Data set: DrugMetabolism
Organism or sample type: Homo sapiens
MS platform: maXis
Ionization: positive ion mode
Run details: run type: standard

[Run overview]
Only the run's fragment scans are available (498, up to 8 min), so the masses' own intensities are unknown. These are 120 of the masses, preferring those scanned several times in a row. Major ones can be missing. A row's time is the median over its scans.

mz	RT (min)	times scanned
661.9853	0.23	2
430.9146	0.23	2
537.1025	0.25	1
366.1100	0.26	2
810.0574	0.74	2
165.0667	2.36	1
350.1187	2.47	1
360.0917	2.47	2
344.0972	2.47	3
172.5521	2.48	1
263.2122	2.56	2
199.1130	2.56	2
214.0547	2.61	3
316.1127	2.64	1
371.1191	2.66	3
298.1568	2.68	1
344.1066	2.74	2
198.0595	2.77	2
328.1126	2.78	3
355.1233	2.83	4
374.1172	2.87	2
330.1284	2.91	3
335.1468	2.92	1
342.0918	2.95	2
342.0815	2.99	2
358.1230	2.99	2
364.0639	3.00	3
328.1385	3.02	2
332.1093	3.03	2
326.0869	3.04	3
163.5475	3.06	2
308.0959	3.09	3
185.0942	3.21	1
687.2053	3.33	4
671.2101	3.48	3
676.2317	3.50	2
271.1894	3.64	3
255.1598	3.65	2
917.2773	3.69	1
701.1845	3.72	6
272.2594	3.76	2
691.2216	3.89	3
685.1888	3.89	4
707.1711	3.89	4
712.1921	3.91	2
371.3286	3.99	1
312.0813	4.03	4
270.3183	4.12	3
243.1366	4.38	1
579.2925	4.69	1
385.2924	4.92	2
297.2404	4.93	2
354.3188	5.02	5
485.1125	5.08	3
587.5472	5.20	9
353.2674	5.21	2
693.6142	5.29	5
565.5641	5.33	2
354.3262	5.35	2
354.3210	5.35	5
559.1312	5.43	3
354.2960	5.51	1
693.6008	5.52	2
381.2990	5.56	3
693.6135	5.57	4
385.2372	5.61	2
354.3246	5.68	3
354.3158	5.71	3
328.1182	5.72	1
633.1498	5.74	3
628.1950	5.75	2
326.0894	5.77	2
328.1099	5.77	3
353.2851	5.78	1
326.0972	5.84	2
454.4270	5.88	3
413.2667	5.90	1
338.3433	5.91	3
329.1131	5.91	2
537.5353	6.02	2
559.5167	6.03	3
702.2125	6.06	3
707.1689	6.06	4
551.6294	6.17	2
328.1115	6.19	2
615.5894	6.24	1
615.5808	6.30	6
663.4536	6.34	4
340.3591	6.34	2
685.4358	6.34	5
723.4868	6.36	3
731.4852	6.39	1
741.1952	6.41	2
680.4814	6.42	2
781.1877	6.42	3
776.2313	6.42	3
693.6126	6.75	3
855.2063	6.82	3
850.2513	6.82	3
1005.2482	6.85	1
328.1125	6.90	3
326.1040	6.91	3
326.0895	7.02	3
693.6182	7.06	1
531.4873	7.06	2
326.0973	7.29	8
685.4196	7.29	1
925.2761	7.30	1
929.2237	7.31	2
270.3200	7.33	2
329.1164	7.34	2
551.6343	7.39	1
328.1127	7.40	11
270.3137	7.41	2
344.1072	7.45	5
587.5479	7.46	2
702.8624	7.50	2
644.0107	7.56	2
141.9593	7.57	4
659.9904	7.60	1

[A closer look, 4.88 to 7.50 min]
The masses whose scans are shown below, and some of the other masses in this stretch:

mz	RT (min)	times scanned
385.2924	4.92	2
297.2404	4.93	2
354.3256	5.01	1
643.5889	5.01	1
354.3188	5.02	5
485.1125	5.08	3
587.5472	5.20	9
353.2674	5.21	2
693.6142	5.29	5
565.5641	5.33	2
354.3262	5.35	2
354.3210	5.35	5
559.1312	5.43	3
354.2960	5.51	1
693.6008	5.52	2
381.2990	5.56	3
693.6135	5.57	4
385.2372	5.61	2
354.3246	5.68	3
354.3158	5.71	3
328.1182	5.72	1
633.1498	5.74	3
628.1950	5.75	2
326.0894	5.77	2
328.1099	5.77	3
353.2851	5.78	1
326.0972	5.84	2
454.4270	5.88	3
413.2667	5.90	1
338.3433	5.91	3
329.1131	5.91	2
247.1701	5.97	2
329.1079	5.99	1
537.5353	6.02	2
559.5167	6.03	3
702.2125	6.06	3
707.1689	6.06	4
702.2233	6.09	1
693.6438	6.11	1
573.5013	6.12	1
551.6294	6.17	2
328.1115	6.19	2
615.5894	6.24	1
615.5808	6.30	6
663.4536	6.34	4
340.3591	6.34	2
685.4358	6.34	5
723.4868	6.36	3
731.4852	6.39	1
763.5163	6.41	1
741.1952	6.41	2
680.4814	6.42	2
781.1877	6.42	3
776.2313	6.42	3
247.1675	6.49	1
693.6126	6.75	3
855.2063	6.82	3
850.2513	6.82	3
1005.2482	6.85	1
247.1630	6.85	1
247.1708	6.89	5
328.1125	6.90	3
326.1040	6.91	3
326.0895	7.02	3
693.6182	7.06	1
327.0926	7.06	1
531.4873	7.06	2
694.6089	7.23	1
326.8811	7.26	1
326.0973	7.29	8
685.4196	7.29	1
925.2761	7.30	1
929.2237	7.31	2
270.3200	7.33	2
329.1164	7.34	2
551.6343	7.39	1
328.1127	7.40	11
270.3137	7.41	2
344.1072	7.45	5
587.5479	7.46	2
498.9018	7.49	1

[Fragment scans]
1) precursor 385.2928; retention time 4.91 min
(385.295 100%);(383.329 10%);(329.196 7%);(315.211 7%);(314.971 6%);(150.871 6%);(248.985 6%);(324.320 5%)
Composition C20H42NaO5+; not identified further. This ion alone may not settle the call.

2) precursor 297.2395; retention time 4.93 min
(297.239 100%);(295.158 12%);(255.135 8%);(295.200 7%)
Best ion formula, uncertain: C18H33O3+. A better scan would help confirm this.

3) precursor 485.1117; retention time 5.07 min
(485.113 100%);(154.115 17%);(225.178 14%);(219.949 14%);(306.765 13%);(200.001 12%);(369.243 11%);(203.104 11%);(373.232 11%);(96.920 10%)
Best ion formula, uncertain: C23H21F3N2NaO3S+. This ion alone may not settle the call.

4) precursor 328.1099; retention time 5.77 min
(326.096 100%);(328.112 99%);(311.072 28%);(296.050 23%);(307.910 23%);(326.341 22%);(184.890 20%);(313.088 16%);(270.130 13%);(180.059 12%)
Ranked ion formulas (unconfirmed): C17H18N3O2S+, score 0.19. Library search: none.

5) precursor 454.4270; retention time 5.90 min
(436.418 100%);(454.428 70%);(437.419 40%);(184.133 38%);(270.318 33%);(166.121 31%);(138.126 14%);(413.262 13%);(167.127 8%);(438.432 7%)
Composition C28H56NO3+; not identified further. A better scan would help confirm this.

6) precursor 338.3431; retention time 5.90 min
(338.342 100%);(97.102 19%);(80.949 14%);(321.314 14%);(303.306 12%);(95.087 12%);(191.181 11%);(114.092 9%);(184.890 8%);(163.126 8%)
Likely the lipid FA 22:1 amide (C22H43NO, [M+H]+).

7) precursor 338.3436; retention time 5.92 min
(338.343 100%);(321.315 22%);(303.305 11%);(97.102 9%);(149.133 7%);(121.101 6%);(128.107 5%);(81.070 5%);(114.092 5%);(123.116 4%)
Likely the lipid FA 22:1 amide (C22H43NO, [M+H]+). A better scan would help confirm this. Estimated probability 0.83.
Assigned peaks: m/z 338.343 C22H44NO+ (precursor); m/z 321.315 C22H41O+ loss of NH3; m/z 303.305 C22H39+ loss of H2O + NH3; m/z 149.133 C11H17+; m/z 128.107 C7H14NO+; m/z 123.116 C9H15+; m/z 121.101 C9H13+; m/z 114.092 C6H12NO+; m/z 97.102 C7H13+; m/z 81.070 C6H9+

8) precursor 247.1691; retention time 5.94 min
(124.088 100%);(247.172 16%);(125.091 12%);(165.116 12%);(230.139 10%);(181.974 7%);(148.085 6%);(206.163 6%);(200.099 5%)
Best ion formula, uncertain: C12H19N6+. A better scan would help confirm this. Estimated probability 0.78.
Assigned peaks: m/z 230.139 C12H16N5+ loss of NH3; m/z 148.085 C8H10N3+ loss of C4H9N3; m/z 124.088 C6H10N3+ loss of C6H9N3

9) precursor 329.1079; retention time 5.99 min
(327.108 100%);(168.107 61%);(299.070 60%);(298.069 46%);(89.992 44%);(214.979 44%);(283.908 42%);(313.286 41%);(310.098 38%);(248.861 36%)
No confident formula. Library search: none.

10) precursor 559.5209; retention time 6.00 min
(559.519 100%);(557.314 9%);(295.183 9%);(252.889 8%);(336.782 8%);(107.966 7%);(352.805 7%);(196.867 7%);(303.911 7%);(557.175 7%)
Best ion formula, uncertain: C34H68N2NaO2+. This ion alone may not settle the call.

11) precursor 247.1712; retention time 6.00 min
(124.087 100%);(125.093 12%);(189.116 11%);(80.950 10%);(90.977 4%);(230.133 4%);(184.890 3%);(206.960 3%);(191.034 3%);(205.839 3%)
Best ion formula, uncertain: C16H23O2+. A better scan would help confirm this. Estimated probability 0.68.

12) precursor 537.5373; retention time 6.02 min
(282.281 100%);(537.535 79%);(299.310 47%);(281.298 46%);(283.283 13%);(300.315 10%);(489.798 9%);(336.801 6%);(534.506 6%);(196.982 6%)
Composition C34H69N2O2+; not identified further. A better scan would help confirm this.

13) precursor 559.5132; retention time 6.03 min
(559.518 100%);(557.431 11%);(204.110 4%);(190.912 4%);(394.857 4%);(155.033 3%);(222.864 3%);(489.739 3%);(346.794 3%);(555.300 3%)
Best ion formula, uncertain: C34H68N2NaO2+. This ion alone may not settle the call.

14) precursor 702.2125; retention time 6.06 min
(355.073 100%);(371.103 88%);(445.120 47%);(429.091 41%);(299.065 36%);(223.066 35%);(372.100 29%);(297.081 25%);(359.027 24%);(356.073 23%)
Reads as siloxane background ion. Estimated probability 0.95.

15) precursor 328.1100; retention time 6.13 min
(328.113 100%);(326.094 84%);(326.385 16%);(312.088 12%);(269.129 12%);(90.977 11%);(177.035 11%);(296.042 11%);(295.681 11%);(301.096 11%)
Neutral losses: HCN to 301.096. Ranked ion formulas (unconfirmed): C17H18N3O2S+, score 0.20. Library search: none.

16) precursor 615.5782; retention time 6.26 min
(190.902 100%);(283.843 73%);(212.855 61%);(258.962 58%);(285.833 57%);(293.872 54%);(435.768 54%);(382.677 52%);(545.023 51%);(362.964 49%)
Best ion formula, uncertain: C38H76N2NaO2+. This ion alone may not settle the call. Much of the strong signal is not assigned to this ion.

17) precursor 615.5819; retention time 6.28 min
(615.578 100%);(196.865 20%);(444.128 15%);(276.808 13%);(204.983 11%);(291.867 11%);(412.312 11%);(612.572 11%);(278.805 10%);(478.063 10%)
Best ion formula, uncertain: C38H76N2NaO2+. This ion alone may not settle the call. Much of the strong signal is not assigned to this ion.

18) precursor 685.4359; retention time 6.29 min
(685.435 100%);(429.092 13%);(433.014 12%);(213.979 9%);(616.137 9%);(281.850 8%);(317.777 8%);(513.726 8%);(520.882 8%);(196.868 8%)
Composition C42H63NaO4P+; not identified further. This ion alone may not settle the call.

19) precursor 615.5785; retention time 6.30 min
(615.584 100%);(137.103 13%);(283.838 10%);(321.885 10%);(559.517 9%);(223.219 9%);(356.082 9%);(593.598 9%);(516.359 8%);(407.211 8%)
Best ion formula, uncertain: C38H76N2NaO2+. This ion alone may not settle the call.

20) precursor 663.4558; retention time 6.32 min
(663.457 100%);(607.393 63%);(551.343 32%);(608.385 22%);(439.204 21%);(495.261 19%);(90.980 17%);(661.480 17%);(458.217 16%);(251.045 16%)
Composition C42H64O4P+; not identified further. A better scan would help confirm this.

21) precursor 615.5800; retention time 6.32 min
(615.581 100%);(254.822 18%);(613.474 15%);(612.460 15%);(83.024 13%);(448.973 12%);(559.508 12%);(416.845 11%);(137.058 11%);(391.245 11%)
Best ion formula, uncertain: C38H76N2NaO2+. This ion alone may not settle the call.

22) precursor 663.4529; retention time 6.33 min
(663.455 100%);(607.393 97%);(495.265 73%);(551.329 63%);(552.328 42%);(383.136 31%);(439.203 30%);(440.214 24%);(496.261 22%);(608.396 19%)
Ion C42H64O4P+, likely [M+H]+ of C42H63O4P; structure open. Estimated probability 0.79.
Assigned peaks: m/z 663.455 C42H64O4P+ (precursor); m/z 607.393 C38H56O4P+ loss of C4H8; m/z 551.329 C34H48O4P+ loss of C8H16; m/z 495.265 C30H40O4P+ loss of C12H24; m/z 439.203 C26H32O4P+; m/z 383.136 C22H24O4P+
Structure candidates for C42H63O4P [M+H]+, most likely first: Tris(2,4-di-tert-butylphenyl)phosphate, CC(C)(C)c1ccc(OP(=O)(Oc2ccc(C(C)(C)C)cc2C(C)(C)C)Oc2ccc(C(C)(C)C)cc2C(C)(C)C)c(C(C)(C)C)c1 0.45; tris(2,6-ditert-butylphenyl) phosphate, CC(C)(C)c1cccc(C(C)(C)C)c1OP(=O)(Oc1c(C(C)(C)C)cccc1C(C)(C)C)Oc1c(C(C)(C)C)cccc1C(C)(C)C 0.05; tris(2,5-ditert-butylphenyl) phosphate, CC(C)(C)c1ccc(C(C)(C)C)c(OP(=O)(Oc2cc(C(C)(C)C)ccc2C(C)(C)C)Oc2cc(C(C)(C)C)ccc2C(C)(C)C)c1 0.04; CC(C)(C)c1cc(OP(=O)(Oc2ccc(C(C)(C)C)cc2C(C)(C)C)Oc2ccc(C(C)(C)C)cc2C(C)(C)C)cc(C(C)(C)C)c1 0.04; something else 0.42

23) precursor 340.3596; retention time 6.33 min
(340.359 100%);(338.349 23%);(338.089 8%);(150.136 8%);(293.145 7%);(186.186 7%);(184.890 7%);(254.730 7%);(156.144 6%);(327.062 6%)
Best ion formula, uncertain: C22H46NO+. A better scan would help confirm this.

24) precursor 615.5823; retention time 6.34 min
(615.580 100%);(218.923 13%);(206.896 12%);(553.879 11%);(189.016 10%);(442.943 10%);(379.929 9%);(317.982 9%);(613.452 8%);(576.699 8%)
Best ion formula, uncertain: C38H76N2NaO2+. This ion alone may not settle the call.

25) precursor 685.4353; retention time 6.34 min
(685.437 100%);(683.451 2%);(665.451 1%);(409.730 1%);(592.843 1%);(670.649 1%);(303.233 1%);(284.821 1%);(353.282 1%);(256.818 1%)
Elutes with scan 22, and the two masses fit one molecule, C42H63O4P, as [M+H]+ there and [M+Na]+ here. That would make the ion C42H63NaO4P+.

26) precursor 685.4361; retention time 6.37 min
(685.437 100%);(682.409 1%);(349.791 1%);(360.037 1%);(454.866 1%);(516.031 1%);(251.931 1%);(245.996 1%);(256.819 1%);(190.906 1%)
Appears at about the same time as scan 22, and the two masses fit one molecule, C42H63O4P, as [M+H]+ there and [M+Na]+ here. The ion is then C42H63NaO4P+.

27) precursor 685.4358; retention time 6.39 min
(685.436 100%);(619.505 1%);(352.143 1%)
Elutes with scan 22, and together they fit one molecule, C42H63O4P, as [M+H]+ there and [M+Na]+ here. So this ion is probably C42H63NaO4P+.

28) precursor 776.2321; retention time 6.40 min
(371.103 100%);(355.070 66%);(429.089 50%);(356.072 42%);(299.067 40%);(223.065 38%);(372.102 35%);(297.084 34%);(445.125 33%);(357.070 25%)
Reads as siloxane background ion. Estimated probability 0.95.

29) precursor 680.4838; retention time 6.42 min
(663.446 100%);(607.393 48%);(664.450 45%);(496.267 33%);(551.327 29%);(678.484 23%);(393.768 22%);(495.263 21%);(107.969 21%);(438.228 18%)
Elutes with scan 22, and together they fit one molecule, C42H63O4P, as [M+H]+ there and [M+NH4]+ here. So this ion is probably C42H67NO4P+.
Assigned peaks: m/z 663.446 C42H64O4P+ loss of NH3; m/z 607.393 C38H56O4P+ loss of C4H11N; m/z 551.327 C34H48O4P+ loss of C8H19N; m/z 495.263 C30H40O4P+ loss of C12H27N

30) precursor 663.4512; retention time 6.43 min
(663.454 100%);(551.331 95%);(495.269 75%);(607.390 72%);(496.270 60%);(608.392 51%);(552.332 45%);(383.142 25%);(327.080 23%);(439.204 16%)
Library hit: Tris(2,4-di-tert-butylphenyl)phosphate; C42H63O4P; [M+H]+; CC(C)(C)c1ccc(OP(=O)(Oc2ccc(C(C)(C)C)cc2C(C)(C)C)Oc2ccc(C(C)(C)C)cc2C(C)(C)C)c(C(C)(C)C)c1.
Assigned peaks: m/z 663.454 C42H64O4P+ (precursor); m/z 607.390 C38H56O4P+ loss of C4H8; m/z 551.331 C34H48O4P+ loss of C8H16; m/z 495.269 C30H40O4P+ loss of C12H24; m/z 439.204 C26H32O4P+; m/z 383.142 C22H24O4P+

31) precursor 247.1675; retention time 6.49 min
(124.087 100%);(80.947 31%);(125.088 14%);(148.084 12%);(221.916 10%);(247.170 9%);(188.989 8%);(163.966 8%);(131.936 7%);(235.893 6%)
Best ion formula, uncertain: C12H19N6+. A better scan would help confirm this. Estimated probability 0.90.
Assigned peaks: m/z 124.087 C6H10N3+ loss of C6H9N3

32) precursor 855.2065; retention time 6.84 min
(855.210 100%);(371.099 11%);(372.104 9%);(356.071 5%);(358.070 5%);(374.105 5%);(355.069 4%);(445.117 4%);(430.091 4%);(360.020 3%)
Reads as siloxane background ion. A better scan would help confirm this. Estimated probability 0.93.

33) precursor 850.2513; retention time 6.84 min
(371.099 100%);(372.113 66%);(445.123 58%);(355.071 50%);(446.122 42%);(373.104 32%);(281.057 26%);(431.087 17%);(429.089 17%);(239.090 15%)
Reads as siloxane background ion. A better scan would help confirm this. Estimated probability 0.93.

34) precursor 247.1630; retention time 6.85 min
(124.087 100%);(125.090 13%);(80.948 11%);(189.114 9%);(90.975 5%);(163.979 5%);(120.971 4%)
Composition C12H19N6+; not identified further. Estimated probability 0.92.
Assigned peaks: m/z 189.114 C10H13N4+ loss of C2H6N2; m/z 124.087 C6H10N3+ loss of C6H9N3

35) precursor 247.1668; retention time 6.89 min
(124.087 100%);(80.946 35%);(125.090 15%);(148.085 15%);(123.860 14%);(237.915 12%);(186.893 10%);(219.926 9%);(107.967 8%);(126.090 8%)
Best ion formula, uncertain: C12H19N6+. A better scan would help confirm this. Estimated probability 0.90.
Assigned peaks: m/z 148.085 C8H10N3+ loss of C4H9N3; m/z 124.087 C6H10N3+ loss of C6H9N3

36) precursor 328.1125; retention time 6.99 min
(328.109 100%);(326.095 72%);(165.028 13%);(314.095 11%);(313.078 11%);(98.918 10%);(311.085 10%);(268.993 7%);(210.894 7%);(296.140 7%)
Neutral losses: NH3 to 311.085. Ranked ion formulas (unconfirmed): C13H18N3O7+, score 0.42. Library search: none.

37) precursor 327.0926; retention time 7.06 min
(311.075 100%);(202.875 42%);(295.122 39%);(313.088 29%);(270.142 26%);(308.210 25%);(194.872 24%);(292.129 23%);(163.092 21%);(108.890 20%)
No confident formula. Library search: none.

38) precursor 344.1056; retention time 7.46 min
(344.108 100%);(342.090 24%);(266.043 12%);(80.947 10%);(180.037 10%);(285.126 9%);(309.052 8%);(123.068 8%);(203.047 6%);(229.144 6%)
No confident formula. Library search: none.

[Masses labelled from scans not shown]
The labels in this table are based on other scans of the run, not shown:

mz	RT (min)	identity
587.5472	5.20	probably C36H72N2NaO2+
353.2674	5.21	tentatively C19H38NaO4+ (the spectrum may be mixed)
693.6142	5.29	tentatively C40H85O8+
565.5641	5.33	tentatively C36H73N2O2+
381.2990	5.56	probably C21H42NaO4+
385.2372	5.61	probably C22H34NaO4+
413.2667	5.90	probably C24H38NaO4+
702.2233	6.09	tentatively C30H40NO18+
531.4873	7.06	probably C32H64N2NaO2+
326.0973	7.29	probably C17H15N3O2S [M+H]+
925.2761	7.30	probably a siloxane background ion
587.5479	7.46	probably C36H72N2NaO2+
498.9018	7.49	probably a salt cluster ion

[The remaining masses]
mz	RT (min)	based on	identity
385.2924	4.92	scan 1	probably C20H42NaO5+
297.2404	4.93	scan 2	tentatively C18H33O3+
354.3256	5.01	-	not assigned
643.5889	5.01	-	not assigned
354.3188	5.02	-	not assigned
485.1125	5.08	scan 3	tentatively C23H21F3N2NaO3S+
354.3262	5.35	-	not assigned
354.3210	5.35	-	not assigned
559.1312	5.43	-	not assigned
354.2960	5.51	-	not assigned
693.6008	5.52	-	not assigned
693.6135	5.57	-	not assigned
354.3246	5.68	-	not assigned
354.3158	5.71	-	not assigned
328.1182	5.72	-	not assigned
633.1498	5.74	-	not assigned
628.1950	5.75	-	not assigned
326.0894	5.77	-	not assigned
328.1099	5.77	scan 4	not assigned
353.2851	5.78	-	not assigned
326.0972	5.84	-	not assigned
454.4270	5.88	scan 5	probably C28H56NO3+
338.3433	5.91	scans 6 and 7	likely FA 22:1 amide, C22H43NO [M+H]+, usually a lab contaminant
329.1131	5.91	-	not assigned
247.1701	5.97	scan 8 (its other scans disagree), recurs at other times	tentatively C12H19N6+ (perhaps background, or a peak's tail)
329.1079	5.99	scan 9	not assigned
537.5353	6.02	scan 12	probably C34H69N2O2+
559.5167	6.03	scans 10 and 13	tentatively C34H68N2NaO2+
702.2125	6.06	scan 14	probably a siloxane background ion
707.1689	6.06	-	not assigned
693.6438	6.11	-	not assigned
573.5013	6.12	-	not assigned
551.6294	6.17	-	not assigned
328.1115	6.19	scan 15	not assigned
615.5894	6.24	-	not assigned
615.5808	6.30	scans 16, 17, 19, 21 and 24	tentatively C38H76N2NaO2+ (the spectrum may be mixed)
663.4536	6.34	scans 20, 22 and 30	putatively Tris(2,4-di-tert-butylphenyl)phosphate, C42H63O4P [M+H]+, usually a lab contaminant
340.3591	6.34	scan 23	tentatively C22H46NO+
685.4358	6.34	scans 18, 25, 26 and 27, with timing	probably [M+Na]+ of the molecule that gives 663.4536 (putatively Tris(2,4-di-tert-butylphenyl)phosphate), usually a lab contaminant
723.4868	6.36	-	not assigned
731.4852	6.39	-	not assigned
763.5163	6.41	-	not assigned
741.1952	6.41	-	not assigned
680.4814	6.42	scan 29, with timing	probably [M+NH4]+ of the molecule that gives 663.4536 (putatively Tris(2,4-di-tert-butylphenyl)phosphate), usually a lab contaminant
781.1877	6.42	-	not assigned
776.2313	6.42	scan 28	probably a siloxane background ion
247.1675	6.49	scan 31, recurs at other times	tentatively C12H19N6+ (perhaps background, or a peak's tail)
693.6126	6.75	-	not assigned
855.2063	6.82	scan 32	probably a siloxane background ion
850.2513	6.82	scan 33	probably a siloxane background ion
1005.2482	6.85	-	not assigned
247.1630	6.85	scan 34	C12H19N6+
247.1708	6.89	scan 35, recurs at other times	tentatively C12H19N6+ (perhaps background, or a peak's tail)
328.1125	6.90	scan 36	not assigned
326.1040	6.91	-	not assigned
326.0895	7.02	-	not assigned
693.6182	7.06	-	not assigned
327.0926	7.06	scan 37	not assigned
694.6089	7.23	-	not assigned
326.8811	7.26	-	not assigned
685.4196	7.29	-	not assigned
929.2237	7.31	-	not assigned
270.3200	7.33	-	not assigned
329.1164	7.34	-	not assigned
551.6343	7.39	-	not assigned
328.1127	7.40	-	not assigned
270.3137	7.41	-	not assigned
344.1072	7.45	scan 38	not assigned

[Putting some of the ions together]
- At 6.34 min, 3 masses probably come from one molecule, putatively Tris(2,4-di-tert-butylphenyl)phosphate (C42H63O4P), usually a lab contaminant: 663.4536 [M+H]+, 685.4358 [M+Na]+ and 680.4814 [M+NH4]+.